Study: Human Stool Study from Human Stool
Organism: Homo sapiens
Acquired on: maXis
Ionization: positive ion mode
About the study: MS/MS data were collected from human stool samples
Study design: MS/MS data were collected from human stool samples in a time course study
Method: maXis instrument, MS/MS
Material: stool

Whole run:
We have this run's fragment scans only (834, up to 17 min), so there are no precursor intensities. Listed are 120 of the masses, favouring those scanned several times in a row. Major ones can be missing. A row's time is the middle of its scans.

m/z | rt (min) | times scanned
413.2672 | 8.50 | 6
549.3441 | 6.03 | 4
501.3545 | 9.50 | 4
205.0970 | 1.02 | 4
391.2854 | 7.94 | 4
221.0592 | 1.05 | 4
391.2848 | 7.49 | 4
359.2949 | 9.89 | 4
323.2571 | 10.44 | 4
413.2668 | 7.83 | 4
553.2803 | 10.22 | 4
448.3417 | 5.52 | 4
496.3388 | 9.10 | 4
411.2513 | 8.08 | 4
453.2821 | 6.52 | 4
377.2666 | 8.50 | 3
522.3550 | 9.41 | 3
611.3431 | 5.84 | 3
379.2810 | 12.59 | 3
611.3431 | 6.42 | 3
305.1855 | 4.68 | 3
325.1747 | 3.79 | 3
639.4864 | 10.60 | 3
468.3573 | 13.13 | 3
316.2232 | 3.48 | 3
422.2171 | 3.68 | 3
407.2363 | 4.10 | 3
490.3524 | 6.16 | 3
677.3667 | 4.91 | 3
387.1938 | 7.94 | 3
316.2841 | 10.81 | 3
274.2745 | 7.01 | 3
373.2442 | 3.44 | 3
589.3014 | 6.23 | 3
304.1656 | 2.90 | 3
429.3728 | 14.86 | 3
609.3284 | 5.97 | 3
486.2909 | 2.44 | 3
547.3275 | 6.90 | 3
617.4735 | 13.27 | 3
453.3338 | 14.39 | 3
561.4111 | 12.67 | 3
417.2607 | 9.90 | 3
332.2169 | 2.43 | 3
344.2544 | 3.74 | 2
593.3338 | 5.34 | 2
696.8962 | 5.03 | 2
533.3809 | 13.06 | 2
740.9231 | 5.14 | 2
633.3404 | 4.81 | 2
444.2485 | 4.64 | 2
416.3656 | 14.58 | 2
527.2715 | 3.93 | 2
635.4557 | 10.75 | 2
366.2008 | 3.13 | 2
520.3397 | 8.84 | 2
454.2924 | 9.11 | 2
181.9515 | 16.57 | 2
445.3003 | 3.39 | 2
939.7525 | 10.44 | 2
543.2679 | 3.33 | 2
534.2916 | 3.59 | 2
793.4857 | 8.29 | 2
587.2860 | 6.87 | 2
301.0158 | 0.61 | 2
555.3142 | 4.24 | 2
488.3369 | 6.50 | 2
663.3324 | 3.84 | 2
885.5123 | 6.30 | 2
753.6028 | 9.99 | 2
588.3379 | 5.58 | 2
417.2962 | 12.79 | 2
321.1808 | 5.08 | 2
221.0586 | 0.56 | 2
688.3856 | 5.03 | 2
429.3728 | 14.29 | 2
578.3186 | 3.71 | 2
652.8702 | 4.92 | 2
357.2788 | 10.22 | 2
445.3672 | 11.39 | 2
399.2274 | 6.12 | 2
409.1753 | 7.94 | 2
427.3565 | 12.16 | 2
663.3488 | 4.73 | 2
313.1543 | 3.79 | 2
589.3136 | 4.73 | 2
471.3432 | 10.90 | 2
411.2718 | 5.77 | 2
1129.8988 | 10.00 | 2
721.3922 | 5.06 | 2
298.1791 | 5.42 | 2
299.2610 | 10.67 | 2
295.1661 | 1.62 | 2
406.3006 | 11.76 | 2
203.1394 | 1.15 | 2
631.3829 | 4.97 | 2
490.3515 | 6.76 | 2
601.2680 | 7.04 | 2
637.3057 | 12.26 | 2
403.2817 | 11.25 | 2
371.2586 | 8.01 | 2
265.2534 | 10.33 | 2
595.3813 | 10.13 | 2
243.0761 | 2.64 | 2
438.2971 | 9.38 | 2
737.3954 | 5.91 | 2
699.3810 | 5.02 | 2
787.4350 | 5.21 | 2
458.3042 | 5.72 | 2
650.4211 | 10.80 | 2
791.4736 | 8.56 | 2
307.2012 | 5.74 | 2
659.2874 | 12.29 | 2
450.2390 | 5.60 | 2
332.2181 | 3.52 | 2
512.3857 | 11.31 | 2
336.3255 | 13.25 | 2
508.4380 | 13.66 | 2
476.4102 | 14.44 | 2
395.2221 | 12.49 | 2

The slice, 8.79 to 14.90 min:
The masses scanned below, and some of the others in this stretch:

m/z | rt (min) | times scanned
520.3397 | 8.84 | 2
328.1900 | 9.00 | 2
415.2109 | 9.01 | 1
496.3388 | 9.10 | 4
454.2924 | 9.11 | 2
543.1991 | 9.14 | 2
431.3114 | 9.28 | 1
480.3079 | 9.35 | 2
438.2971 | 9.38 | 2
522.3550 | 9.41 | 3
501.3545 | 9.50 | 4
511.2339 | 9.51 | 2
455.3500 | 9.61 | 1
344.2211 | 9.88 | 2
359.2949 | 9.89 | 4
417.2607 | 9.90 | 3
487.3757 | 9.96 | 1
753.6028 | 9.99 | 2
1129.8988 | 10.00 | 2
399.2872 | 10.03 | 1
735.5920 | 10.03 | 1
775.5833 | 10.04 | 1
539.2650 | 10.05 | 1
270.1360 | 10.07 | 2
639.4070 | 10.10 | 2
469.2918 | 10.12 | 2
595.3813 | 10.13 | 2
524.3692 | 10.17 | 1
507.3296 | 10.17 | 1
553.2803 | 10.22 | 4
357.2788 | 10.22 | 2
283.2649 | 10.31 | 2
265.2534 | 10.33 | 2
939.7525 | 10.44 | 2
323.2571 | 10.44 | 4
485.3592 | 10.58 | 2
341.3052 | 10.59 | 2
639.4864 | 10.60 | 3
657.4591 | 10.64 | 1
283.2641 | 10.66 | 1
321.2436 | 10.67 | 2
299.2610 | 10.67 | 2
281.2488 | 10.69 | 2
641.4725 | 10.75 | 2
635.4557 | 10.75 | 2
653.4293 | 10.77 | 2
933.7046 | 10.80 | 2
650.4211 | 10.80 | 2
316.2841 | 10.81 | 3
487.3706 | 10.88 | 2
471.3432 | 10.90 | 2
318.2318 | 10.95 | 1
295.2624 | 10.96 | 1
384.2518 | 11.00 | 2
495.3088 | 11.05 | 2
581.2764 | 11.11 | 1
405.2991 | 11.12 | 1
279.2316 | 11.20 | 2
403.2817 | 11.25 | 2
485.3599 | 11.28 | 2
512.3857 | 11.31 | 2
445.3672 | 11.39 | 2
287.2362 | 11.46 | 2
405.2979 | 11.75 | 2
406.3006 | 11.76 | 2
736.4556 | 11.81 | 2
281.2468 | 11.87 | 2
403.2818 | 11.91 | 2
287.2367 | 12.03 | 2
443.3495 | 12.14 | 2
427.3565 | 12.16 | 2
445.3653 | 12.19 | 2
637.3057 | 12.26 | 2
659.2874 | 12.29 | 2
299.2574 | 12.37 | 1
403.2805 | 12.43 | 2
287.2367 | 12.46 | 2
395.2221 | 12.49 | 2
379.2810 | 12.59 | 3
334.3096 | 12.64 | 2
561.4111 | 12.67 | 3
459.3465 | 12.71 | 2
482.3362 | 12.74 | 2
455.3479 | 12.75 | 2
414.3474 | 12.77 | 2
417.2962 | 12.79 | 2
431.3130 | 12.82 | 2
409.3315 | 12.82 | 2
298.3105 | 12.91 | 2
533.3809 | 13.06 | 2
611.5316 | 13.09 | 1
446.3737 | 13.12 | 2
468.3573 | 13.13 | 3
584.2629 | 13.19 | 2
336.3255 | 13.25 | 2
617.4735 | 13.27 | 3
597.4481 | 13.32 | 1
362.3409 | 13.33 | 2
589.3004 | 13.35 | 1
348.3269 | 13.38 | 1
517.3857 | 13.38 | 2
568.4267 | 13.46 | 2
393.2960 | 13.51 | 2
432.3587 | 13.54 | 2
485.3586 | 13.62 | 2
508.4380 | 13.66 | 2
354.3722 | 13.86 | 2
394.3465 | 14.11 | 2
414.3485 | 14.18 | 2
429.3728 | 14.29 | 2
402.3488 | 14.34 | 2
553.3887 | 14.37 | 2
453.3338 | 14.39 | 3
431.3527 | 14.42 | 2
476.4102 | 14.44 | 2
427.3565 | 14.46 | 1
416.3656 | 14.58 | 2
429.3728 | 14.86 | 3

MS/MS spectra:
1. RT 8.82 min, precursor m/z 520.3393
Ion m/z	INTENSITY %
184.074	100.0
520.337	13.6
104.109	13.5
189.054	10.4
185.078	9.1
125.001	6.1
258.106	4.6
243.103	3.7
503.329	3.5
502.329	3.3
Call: [M+H]+ of C26H50NO7P. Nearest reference: LPC 18:2; the fit is partial. Class: lysophosphatidylcholine.
Peaks:
- 520.337 precursor
- 502.329 C26H49NO6P+ (loss of H2O)
- 184.074 C5H15NO4P+
- 125.001 C2H6O4P+

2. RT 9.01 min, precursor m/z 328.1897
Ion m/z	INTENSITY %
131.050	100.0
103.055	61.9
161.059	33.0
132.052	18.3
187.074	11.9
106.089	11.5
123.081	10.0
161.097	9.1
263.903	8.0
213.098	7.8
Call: Ion formula probably C20H26NO3+.
Peaks:
- 161.097 C11H13O+
- 161.059 C10H9O2+
- 131.050 C9H7O+
- 123.081 C8H11O+
- 103.055 C8H7+

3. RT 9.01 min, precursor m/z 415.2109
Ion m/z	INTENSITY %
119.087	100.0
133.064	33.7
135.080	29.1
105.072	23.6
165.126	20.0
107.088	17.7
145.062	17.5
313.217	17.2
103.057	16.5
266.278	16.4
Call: Ion C24H31O6+, likely [M+H]+ of C24H30O6; structure open. Much of the strong signal is not assigned to this ion.

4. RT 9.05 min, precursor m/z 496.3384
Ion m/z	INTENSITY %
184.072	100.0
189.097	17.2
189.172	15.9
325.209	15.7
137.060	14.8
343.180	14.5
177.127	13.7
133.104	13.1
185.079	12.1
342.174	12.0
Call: Ion formula probably C24H51NO7P+.

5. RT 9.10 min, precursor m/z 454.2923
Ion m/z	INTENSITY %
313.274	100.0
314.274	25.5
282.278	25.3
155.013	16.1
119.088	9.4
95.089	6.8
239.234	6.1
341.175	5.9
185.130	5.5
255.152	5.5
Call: LPE 16:0, C21H44NO7P, [M+H]+; lysophosphatidylethanolamine by its class-specific fragments.
Peaks:
- 341.175 C14H30O7P+
- 313.274 C19H37O3+
- 282.278 C18H36NO+

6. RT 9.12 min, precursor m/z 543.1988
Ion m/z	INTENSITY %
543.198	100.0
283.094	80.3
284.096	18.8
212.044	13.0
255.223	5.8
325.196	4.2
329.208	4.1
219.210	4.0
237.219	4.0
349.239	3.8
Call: Ion formula probably C30H32NaO8+.
Peaks:
- 543.198 precursor
- 325.196 C25H25+
- 283.094 C15H16NaO4+
- 212.044 C11H9NaO3+•

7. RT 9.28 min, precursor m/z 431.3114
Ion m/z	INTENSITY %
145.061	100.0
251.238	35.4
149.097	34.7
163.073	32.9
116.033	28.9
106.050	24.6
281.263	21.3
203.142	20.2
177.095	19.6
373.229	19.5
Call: Ion formula probably C22H43N2O6+.

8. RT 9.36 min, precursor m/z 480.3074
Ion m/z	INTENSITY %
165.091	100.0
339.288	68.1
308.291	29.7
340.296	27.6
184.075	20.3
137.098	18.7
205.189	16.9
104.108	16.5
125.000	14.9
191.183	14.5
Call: The ion is C23H47NO7P+. Class: Glycerophospholipids. A better scan would help confirm this.
Peaks:
- 339.288 C21H39O3+
- 165.091 C10H13O2+
- 125.000 C2H6O4P+
- 104.108 C5H14NO+

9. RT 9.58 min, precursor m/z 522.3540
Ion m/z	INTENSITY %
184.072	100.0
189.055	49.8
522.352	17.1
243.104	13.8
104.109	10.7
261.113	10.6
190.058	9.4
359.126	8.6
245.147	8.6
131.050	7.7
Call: The ion is C26H53NO7P+. Class: Glycerophospholipids.
Peaks:
- 522.352 precursor
- 261.113 C15H17O4+
- 243.104 C15H15O3+
- 189.055 C11H9O3+
- 184.072 C5H15NO4P+
- 131.050 C9H7O+

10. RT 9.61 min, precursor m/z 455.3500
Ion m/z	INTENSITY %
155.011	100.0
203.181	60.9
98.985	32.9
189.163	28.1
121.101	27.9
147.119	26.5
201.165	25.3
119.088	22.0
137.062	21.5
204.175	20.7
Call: Ion formula probably C30H47O3+. Much of the strong signal is not assigned to this ion.

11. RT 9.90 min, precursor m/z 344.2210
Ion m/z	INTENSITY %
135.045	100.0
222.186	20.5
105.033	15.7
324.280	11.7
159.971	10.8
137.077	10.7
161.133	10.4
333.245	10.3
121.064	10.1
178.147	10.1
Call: Ion C21H30NO3+, likely [M+H]+ of C21H29NO3; structure open.
Peaks:
- 222.186 C14H24NO+
- 161.133 C12H17+
- 135.045 C8H7O2+
- 121.064 C8H9O+
- 105.033 C7H5O+
Chance of each structure for C21H29NO3 [M+H]+:
- Piperolein B, O=C(CCCCCCC=Cc1ccc2c(c1)OCO2)N1CCCCC1 0.21
- none of these 0.79

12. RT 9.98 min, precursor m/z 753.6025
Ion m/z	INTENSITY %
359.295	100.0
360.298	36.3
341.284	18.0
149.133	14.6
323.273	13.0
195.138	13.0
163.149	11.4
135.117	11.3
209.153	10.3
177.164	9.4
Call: The ion is C48H81O6+. Class: Steroids and steroid derivatives.
Peaks:
- 359.295 C24H39O2+
- 341.284 C24H37O+
- 323.273 C24H35+
- 209.153 C13H21O2+
- 195.138 C12H19O2+
- 177.164 C13H21+
- 163.149 C12H19+
- 149.133 C11H17+
- 135.117 C10H15+

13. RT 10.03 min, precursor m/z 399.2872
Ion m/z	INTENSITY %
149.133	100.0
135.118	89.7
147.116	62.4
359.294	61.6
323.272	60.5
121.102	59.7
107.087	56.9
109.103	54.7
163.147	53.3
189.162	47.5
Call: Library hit: Lithocholic acid; C24H40O3; [M+Na]+; CC(CCC(=O)O)C1CCC2C3CCC4CC(O)CCC4(C)C3CCC12C. Class: Steroids and steroid derivatives.
Peaks:
- 149.133 C11H17+
- 147.116 C11H15+
- 135.118 C10H15+
- 121.102 C9H13+

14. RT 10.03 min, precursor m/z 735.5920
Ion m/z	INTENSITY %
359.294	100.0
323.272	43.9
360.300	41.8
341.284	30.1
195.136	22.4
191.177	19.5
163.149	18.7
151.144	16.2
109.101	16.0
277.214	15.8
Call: Ion formula probably C48H79O5+.
Peaks:
- 359.294 C24H39O2+
- 341.284 C24H37O+
- 323.272 C24H35+
- 163.149 C12H19+
- 109.101 C8H13+
Chance of each structure for C48H78O5 [M+H]+:
- CC(CCC(=O)OC1CCC2(C)C(CCC3C2CCC2(C)C(C(C)CCC(=O)O)CCC32)C1)C1CCC2C3CCC4CC(O)CCC4(C)C3CCC12C 0.08
- CC(CCC(=O)OC1CCC2(C)C(C1)CC(O)C1C2CCC2(C)C(C(C)CCC(=O)O)CCC12)C1CCC2C3CCC4CCCCC4(C)C3CCC12C 0.03
- none of these 0.89

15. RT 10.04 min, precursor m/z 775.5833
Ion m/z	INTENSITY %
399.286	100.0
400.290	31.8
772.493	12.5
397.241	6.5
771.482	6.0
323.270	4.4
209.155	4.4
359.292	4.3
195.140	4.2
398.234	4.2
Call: Elutes with scan 13, and the two masses fit one molecule, C24H40O3, as [M+Na]+ there and [2M+Na]+ here. That would make the ion C48H80NaO6+.
Peaks:
- 399.286 C24H40NaO3+
- 359.292 C22H40NaO2+
- 209.155 C13H21O2+

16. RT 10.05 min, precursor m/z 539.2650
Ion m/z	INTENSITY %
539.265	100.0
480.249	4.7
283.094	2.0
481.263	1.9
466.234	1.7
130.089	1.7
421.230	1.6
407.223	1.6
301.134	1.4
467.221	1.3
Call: Losses from the precursor: C5H8O4 to 407.223.

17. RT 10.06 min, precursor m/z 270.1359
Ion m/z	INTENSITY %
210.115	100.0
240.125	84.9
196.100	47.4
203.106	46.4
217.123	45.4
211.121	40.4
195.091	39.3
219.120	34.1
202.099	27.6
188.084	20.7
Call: Losses from the precursor: CH2O to 240.125, C2H4O2 to 210.115.

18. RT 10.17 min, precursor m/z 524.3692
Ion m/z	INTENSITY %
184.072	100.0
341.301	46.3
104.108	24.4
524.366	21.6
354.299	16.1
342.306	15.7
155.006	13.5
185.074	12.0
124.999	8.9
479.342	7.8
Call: Fragments are those of a lysophosphatidylcholine. Mass fits LPC 18:0, C26H54NO7P, as [M+H]+. Branching and the place of the chain on the backbone are not determined.
Peaks:
- 354.299 C21H40NO3+
- 104.108 C5H14NO+

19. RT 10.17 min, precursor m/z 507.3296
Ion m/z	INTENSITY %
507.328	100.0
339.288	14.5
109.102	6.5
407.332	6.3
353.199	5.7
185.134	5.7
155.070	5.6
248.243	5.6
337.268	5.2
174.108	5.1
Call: Small ions: 109.102 C8H13+.

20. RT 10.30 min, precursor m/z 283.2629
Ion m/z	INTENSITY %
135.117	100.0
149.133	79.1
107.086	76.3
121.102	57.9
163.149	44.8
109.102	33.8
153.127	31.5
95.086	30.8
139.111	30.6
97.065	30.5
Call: The ion is C18H35O2+.
Peaks:
- 153.127 C10H17O+
- 149.133 C11H17+
- 139.111 C9H15O+
- 135.117 C10H15+
- 121.102 C9H13+
- 109.102 C8H13+
- 107.086 C8H11+
- 97.065 C6H9O+
- 95.086 C7H11+

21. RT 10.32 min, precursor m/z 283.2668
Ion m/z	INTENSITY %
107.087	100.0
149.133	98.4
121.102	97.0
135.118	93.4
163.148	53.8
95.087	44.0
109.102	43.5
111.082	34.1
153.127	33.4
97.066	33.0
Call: No annotation.

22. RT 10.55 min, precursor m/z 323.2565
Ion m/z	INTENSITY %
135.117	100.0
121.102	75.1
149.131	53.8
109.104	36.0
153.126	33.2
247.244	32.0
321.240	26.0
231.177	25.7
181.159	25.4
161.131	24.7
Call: Ion formula probably C20H35O3+.

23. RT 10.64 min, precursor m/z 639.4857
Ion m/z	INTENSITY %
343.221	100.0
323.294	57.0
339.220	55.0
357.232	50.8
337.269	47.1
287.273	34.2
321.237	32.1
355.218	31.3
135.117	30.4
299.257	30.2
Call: Small ions: 135.117 C10H15+.

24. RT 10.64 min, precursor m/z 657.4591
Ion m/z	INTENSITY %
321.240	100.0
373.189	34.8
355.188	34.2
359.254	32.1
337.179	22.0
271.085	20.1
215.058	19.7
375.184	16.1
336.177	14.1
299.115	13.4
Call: Tentative formulas, best first: C35H66N2O7P+ 0.13.

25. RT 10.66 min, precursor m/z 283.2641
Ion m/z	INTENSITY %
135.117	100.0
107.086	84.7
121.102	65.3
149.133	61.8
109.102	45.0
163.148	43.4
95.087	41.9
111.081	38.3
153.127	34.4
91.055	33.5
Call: Ion C18H35O2+, likely [M+H]+ of C18H34O2; structure open.
Peaks:
- 153.127 C10H17O+
- 149.133 C11H17+
- 135.117 C10H15+
- 121.102 C9H13+
- 111.081 C7H11O+
- 109.102 C8H13+
- 107.086 C8H11+
- 91.055 C7H7+

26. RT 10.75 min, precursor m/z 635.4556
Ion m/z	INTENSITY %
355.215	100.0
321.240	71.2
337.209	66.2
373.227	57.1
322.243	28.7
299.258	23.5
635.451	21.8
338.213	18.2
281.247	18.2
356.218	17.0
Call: Unknown.

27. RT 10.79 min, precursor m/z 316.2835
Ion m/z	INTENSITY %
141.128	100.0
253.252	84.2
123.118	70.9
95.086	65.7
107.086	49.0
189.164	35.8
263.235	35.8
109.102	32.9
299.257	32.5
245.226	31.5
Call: Ion C18H38NO3+, likely [M+NH4]+ of C18H34O3; structure open. Class: Fatty Acyls.
Peaks:
- 299.257 C18H35O3+ (loss of NH3)
- 253.252 C17H33O+ (loss of CH5NO2)
- 245.226 C18H29+
- 141.128 C9H17O+
- 109.102 C8H13+
- 107.086 C8H11+
- 95.086 C7H11+
Chance of each structure for C18H34O3 [M+NH4]+:
- 10-Oxooctadecanoic acid, CCCCCCCCC(=O)CCCCCCCCC(=O)O 0.48
- 9-Oxooctadecanoic acid, CCCCCCCCCC(=O)CCCCCCCC(=O)O 0.03
- none of these 0.49

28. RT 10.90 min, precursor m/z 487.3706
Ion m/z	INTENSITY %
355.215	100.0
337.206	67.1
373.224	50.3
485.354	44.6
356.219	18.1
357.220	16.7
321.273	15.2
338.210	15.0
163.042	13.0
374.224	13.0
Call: Unassigned.

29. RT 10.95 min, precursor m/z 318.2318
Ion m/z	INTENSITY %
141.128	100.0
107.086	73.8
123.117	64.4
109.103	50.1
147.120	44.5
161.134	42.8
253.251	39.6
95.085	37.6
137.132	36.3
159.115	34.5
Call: Small ions: 123.117 C9H15+, 107.086 C8H11+.

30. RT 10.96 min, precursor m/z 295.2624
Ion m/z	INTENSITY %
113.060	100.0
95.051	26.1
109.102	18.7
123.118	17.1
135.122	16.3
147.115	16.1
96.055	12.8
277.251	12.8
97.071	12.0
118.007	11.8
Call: The ion is C19H35O2+.
Peaks:
- 277.251 C19H33O+ (loss of H2O)
- 123.118 C9H15+
- 113.060 C6H9O2+
- 109.102 C8H13+

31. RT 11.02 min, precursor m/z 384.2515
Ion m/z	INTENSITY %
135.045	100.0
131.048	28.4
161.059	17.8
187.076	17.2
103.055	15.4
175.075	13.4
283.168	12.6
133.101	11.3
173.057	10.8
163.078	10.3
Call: The ion is C24H34NO3+. Class: Benzodioxoles.
Peaks:
- 283.168 C19H23O2+
- 187.076 C12H11O2+
- 175.075 C11H11O2+
- 161.059 C10H9O2+
- 135.045 C8H7O2+
- 133.101 C10H13+
- 131.048 C9H7O+
- 103.055 C8H7+

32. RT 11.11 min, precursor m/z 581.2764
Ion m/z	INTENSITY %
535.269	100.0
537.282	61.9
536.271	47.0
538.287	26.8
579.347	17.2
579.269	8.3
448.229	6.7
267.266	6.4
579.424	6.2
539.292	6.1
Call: Ion C34H37N4O5+, likely [M+H]+ of C34H36N4O5; structure open.

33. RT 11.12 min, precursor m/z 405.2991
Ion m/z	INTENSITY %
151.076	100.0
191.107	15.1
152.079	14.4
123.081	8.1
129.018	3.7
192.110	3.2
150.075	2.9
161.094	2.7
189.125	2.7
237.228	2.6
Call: Ion formula probably C25H41O4+. Another ion of the same compound would help confirm this.
Peaks:
- 191.107 C12H15O2+
- 151.076 C9H11O2+
- 123.081 C8H11O+

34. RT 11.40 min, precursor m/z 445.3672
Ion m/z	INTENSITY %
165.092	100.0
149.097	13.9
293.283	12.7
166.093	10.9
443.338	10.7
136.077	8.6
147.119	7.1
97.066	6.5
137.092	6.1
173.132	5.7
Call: The ion is C29H49O3+. Class: Prenol lipids.
Peaks:
- 293.283 C20H37O+
- 173.132 C13H17+
- 165.092 C10H13O2+
- 149.097 C10H13O+
- 97.066 C6H9O+

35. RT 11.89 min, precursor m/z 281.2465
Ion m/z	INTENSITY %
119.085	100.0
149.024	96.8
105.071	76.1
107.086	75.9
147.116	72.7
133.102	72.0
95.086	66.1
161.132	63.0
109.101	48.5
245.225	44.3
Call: The ion is C18H33O2+.
Peaks:
- 245.225 C18H29+ (loss of 2 H2O)
- 147.116 C11H15+
- 133.102 C10H13+
- 119.085 C9H11+
- 109.101 C8H13+
- 107.086 C8H11+
- 105.071 C8H9+
- 95.086 C7H11+

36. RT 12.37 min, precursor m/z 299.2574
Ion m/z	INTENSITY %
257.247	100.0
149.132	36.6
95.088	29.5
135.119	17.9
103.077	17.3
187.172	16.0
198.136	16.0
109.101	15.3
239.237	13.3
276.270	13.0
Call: The ion is C18H35O3+.
Peaks:
- 257.247 C16H33O2+ (loss of C2H2O)
- 239.237 C16H31O+ (loss of C2H4O2)
- 149.132 C11H17+
- 109.101 C8H13+

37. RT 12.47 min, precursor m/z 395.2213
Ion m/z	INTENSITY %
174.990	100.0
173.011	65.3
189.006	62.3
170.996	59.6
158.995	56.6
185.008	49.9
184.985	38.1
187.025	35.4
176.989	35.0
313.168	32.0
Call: Reads as metal adduct ion. A better scan would help confirm this.

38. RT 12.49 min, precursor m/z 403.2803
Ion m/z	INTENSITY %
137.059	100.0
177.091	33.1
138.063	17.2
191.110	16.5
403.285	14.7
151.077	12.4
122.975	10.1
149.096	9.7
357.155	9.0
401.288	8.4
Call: Small ions: 151.077 C9H11O2+. Tentative formulas, best first: C20H39N2O6+ 0.11.

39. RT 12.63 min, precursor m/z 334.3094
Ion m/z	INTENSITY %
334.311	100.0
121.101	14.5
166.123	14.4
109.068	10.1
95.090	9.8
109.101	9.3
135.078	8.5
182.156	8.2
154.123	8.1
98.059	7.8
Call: Ion formula probably C22H40NO+.

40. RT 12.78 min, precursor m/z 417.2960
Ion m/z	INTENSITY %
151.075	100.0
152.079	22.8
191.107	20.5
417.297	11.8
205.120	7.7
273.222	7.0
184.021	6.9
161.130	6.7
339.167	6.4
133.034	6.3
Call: Tentative formulas, best first: C21H41N2O6+ 0.26.

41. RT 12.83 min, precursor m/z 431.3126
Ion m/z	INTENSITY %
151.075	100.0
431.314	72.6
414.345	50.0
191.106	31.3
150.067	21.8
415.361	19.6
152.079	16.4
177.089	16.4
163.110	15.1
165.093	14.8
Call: Ion formula probably C27H43O4+. This spectrum alone may not be enough to confirm it.
Peaks:
- 431.314 precursor
- 191.106 C12H15O2+
- 151.075 C9H11O2+
- 150.067 C9H10O2+•
Chance of each structure for C27H42O4 [M+H]+:
- 3beta-hydroxycholest-5-en-7-one-26-oate, CC(CCCC(C)C1CCC2C3C(=O)C=C4CC(O)CCC4(C)C3CCC12C)C(=O)O 0.14
- none of these 0.86

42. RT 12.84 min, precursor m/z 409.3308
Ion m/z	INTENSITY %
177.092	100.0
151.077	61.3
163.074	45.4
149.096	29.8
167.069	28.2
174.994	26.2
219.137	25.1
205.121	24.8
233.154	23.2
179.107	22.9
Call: Small ions: 151.077 C9H11O2+.

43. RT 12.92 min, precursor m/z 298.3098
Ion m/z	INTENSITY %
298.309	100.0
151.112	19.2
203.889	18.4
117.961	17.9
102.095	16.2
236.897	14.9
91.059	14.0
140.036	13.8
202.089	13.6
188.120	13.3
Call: Ion formula probably C19H40NO+. Much of the strong signal is not assigned to this ion.

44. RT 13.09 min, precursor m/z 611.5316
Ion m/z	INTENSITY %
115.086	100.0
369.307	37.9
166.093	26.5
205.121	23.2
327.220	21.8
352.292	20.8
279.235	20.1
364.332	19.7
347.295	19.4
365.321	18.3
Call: Ion formula probably C36H71N2O5+. A better scan would help confirm this.

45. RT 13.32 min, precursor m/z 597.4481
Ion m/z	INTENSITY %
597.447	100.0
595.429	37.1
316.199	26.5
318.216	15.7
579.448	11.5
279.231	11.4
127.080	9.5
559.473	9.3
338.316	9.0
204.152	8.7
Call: Tentative formulas, best first: C33H61N2O7+ 0.15.

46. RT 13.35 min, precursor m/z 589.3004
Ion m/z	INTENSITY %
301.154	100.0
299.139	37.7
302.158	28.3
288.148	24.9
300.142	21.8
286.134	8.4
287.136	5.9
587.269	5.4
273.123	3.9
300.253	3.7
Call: Ion C33H41N4O6+, likely [M+H]+ of C33H40N4O6; structure open.
Peaks:
- 301.154 C17H21N2O3+
- 300.142 C12H20N4O5+•
- 299.139 C17H19N2O3+
- 287.136 C11H19N4O5+
- 286.134 C19H16N3+
Chance of each structure for C33H40N4O6 [M+H]+:
- CCC1=C(C)C(=Cc2[nH]c(Cc3[nH]c(C=C4NC(=O)C(CC)=C4C)c(C)c3CCC(=O)O)c(CCC(=O)O)c2C)NC1=O 0.25
- CCC1=C(C)C(=Cc2[nH]c(Cc3[nH]c(C=C4NC(=O)C(C)=C4CC)c(C)c3CCC(=O)O)c(CCC(=O)O)c2C)NC1=O 0.20
- CCC1=C(C)C(=O)N=C1Cc1[nH]c(Cc2[nH]c(CC3=NC(=O)C(C)=C3CC)c(C)c2CCC(=O)O)c(CCC(=O)O)c1C 0.06
- CCC1=C(C)C(=O)NC1=Cc1[nH]c(Cc2[nH]c(CC3=NC(=O)C(C)=C3CC)c(CCC(=O)O)c2C)c(C)c1CCC(=O)O 0.04
- none of these 0.45

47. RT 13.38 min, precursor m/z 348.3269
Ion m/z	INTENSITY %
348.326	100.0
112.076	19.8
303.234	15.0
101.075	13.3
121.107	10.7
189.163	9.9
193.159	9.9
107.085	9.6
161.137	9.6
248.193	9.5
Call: Ion formula probably C23H42NO+. A better scan would help confirm this.

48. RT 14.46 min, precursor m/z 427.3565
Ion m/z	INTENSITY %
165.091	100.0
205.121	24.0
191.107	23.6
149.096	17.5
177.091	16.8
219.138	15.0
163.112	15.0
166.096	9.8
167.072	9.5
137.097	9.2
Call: The ion is C29H47O2+. Class: Prenol lipids.
Peaks:
- 219.138 C14H19O2+
- 191.107 C12H15O2+
- 177.091 C11H13O2+
- 165.091 C10H13O2+
- 163.112 C11H15O+
- 149.096 C10H13O+
- 137.097 C9H13O+
Chance of each structure for C29H46O2 [M+H]+:
- CC(C)=CCCC(C)=CCCC(C)CCCC1(C)CCc2c(C)c(O)c(C)c(C)c2O1 0.29
- none of these 0.71

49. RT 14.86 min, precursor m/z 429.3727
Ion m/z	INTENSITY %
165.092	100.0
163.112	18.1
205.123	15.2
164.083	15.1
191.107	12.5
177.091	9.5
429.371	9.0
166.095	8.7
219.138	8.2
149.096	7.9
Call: Ion C29H49O2+, likely [M+H]+ of C29H48O2; structure open. Class: Prenol lipids.
Peaks:
- 429.371 precursor
- 219.138 C14H19O2+
- 205.123 C13H17O2+
- 191.107 C12H15O2+
- 177.091 C11H13O2+
- 165.092 C10H13O2+
- 164.083 C10H12O2+•
- 163.112 C11H15O+
- 149.096 C10H13O+

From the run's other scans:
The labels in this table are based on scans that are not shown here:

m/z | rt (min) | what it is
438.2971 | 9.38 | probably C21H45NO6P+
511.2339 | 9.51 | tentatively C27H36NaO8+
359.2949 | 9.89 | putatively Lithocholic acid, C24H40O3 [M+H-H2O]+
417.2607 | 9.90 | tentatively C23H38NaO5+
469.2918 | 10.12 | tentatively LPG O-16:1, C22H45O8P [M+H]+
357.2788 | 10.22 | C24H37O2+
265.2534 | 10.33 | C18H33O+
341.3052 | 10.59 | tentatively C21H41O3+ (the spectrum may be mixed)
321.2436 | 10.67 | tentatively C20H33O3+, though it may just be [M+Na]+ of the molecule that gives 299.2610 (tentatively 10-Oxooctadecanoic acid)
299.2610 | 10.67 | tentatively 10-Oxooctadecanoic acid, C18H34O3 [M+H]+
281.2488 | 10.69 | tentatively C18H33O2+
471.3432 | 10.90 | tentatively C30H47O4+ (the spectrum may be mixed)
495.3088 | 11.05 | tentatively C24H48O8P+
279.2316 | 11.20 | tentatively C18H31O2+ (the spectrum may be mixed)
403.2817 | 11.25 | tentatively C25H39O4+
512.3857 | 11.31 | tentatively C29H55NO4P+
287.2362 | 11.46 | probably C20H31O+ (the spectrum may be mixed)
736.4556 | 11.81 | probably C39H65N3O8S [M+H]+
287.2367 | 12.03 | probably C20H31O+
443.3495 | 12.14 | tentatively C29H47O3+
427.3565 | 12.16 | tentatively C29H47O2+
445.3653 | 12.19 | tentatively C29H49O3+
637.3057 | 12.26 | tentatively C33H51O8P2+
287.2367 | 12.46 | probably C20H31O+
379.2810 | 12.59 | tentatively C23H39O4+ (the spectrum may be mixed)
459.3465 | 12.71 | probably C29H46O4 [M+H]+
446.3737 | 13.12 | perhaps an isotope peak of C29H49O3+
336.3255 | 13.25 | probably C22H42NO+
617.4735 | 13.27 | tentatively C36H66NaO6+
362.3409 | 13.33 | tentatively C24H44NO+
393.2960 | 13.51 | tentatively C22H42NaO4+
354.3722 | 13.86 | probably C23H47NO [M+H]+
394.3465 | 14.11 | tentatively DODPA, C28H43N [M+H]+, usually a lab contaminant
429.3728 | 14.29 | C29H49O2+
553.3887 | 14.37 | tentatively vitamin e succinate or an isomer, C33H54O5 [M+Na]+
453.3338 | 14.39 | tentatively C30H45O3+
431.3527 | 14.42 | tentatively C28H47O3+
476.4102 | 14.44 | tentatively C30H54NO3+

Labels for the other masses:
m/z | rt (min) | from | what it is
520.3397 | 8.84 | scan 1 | tentatively LPC 18:2 or an isomer, C26H50NO7P [M+H]+
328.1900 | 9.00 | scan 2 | tentatively C20H26NO3+
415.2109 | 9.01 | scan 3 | probably C24H30O6 [M+H]+ (the spectrum may be mixed)
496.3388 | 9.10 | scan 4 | tentatively C24H51NO7P+
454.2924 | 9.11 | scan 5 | LPE 16:0, C21H44NO7P [M+H]+
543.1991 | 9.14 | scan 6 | tentatively C30H32NaO8+
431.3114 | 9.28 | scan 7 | tentatively C22H43N2O6+
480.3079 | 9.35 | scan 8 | probably C23H47NO7P+
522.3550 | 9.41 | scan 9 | C26H53NO7P+
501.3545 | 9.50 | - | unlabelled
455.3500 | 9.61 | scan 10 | tentatively C30H47O3+ (the spectrum may be mixed)
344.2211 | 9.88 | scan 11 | probably C21H29NO3 [M+H]+
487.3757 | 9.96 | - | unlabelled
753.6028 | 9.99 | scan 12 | C48H81O6+
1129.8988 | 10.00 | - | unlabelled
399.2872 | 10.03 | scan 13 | putatively Lithocholic acid, C24H40O3 [M+Na]+
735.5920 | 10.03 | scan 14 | tentatively C48H79O5+
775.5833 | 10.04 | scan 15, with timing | probably [2M+Na]+ of the molecule that gives 399.2872 (putatively Lithocholic acid)
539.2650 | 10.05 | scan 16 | unlabelled
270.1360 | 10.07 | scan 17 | unlabelled
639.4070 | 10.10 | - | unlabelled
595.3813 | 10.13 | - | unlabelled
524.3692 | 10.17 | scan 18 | LPC 18:0, C26H54NO7P [M+H]+
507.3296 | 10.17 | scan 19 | unlabelled
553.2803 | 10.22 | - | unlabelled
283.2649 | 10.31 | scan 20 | C18H35O2+
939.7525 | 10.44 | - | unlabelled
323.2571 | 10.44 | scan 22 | tentatively C20H35O3+
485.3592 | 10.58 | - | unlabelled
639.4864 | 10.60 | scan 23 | unlabelled
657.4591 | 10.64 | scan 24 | unlabelled
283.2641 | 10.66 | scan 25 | probably C18H34O2 [M+H]+
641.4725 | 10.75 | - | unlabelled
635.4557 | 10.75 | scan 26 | unlabelled
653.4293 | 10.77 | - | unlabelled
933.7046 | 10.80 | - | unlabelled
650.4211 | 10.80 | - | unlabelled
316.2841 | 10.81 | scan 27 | probably C18H34O3 [M+NH4]+
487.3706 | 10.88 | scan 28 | unlabelled
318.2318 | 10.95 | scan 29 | unlabelled
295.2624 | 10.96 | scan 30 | C19H35O2+
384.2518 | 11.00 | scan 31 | C24H34NO3+
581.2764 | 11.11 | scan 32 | probably C34H36N4O5 [M+H]+
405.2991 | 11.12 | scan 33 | tentatively C25H41O4+
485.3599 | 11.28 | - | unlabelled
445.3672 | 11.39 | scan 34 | C29H49O3+
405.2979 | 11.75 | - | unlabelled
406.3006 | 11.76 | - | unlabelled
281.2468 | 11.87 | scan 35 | C18H33O2+
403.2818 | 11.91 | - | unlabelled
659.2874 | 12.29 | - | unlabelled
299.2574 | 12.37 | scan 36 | C18H35O3+
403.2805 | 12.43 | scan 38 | unlabelled
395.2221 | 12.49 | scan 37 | probably a metal adduct ion
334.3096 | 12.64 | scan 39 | tentatively C22H40NO+
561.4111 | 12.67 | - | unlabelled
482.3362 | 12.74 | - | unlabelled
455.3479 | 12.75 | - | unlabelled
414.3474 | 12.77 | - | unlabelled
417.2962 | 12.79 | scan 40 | unlabelled
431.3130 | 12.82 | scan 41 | tentatively C27H43O4+
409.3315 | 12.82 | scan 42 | unlabelled
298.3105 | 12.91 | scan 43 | tentatively C19H40NO+ (the spectrum may be mixed)
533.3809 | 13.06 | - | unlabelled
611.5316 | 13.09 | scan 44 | tentatively C36H71N2O5+
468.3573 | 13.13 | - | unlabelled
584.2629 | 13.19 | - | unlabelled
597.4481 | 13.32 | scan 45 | unlabelled
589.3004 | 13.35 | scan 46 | probably C33H40N4O6 [M+H]+
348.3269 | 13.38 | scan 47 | tentatively C23H42NO+
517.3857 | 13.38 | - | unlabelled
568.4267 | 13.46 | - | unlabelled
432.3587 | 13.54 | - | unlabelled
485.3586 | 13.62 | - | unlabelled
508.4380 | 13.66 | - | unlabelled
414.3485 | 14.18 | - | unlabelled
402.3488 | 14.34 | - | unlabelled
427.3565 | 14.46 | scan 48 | C29H47O2+
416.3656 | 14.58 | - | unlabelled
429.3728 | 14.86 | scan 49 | probably C29H48O2 [M+H]+

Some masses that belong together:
- At 10.03 min, 2 masses probably come from one molecule, putatively Lithocholic acid (C24H40O3): 399.2872 [M+Na]+ and 775.5833 [2M+Na]+.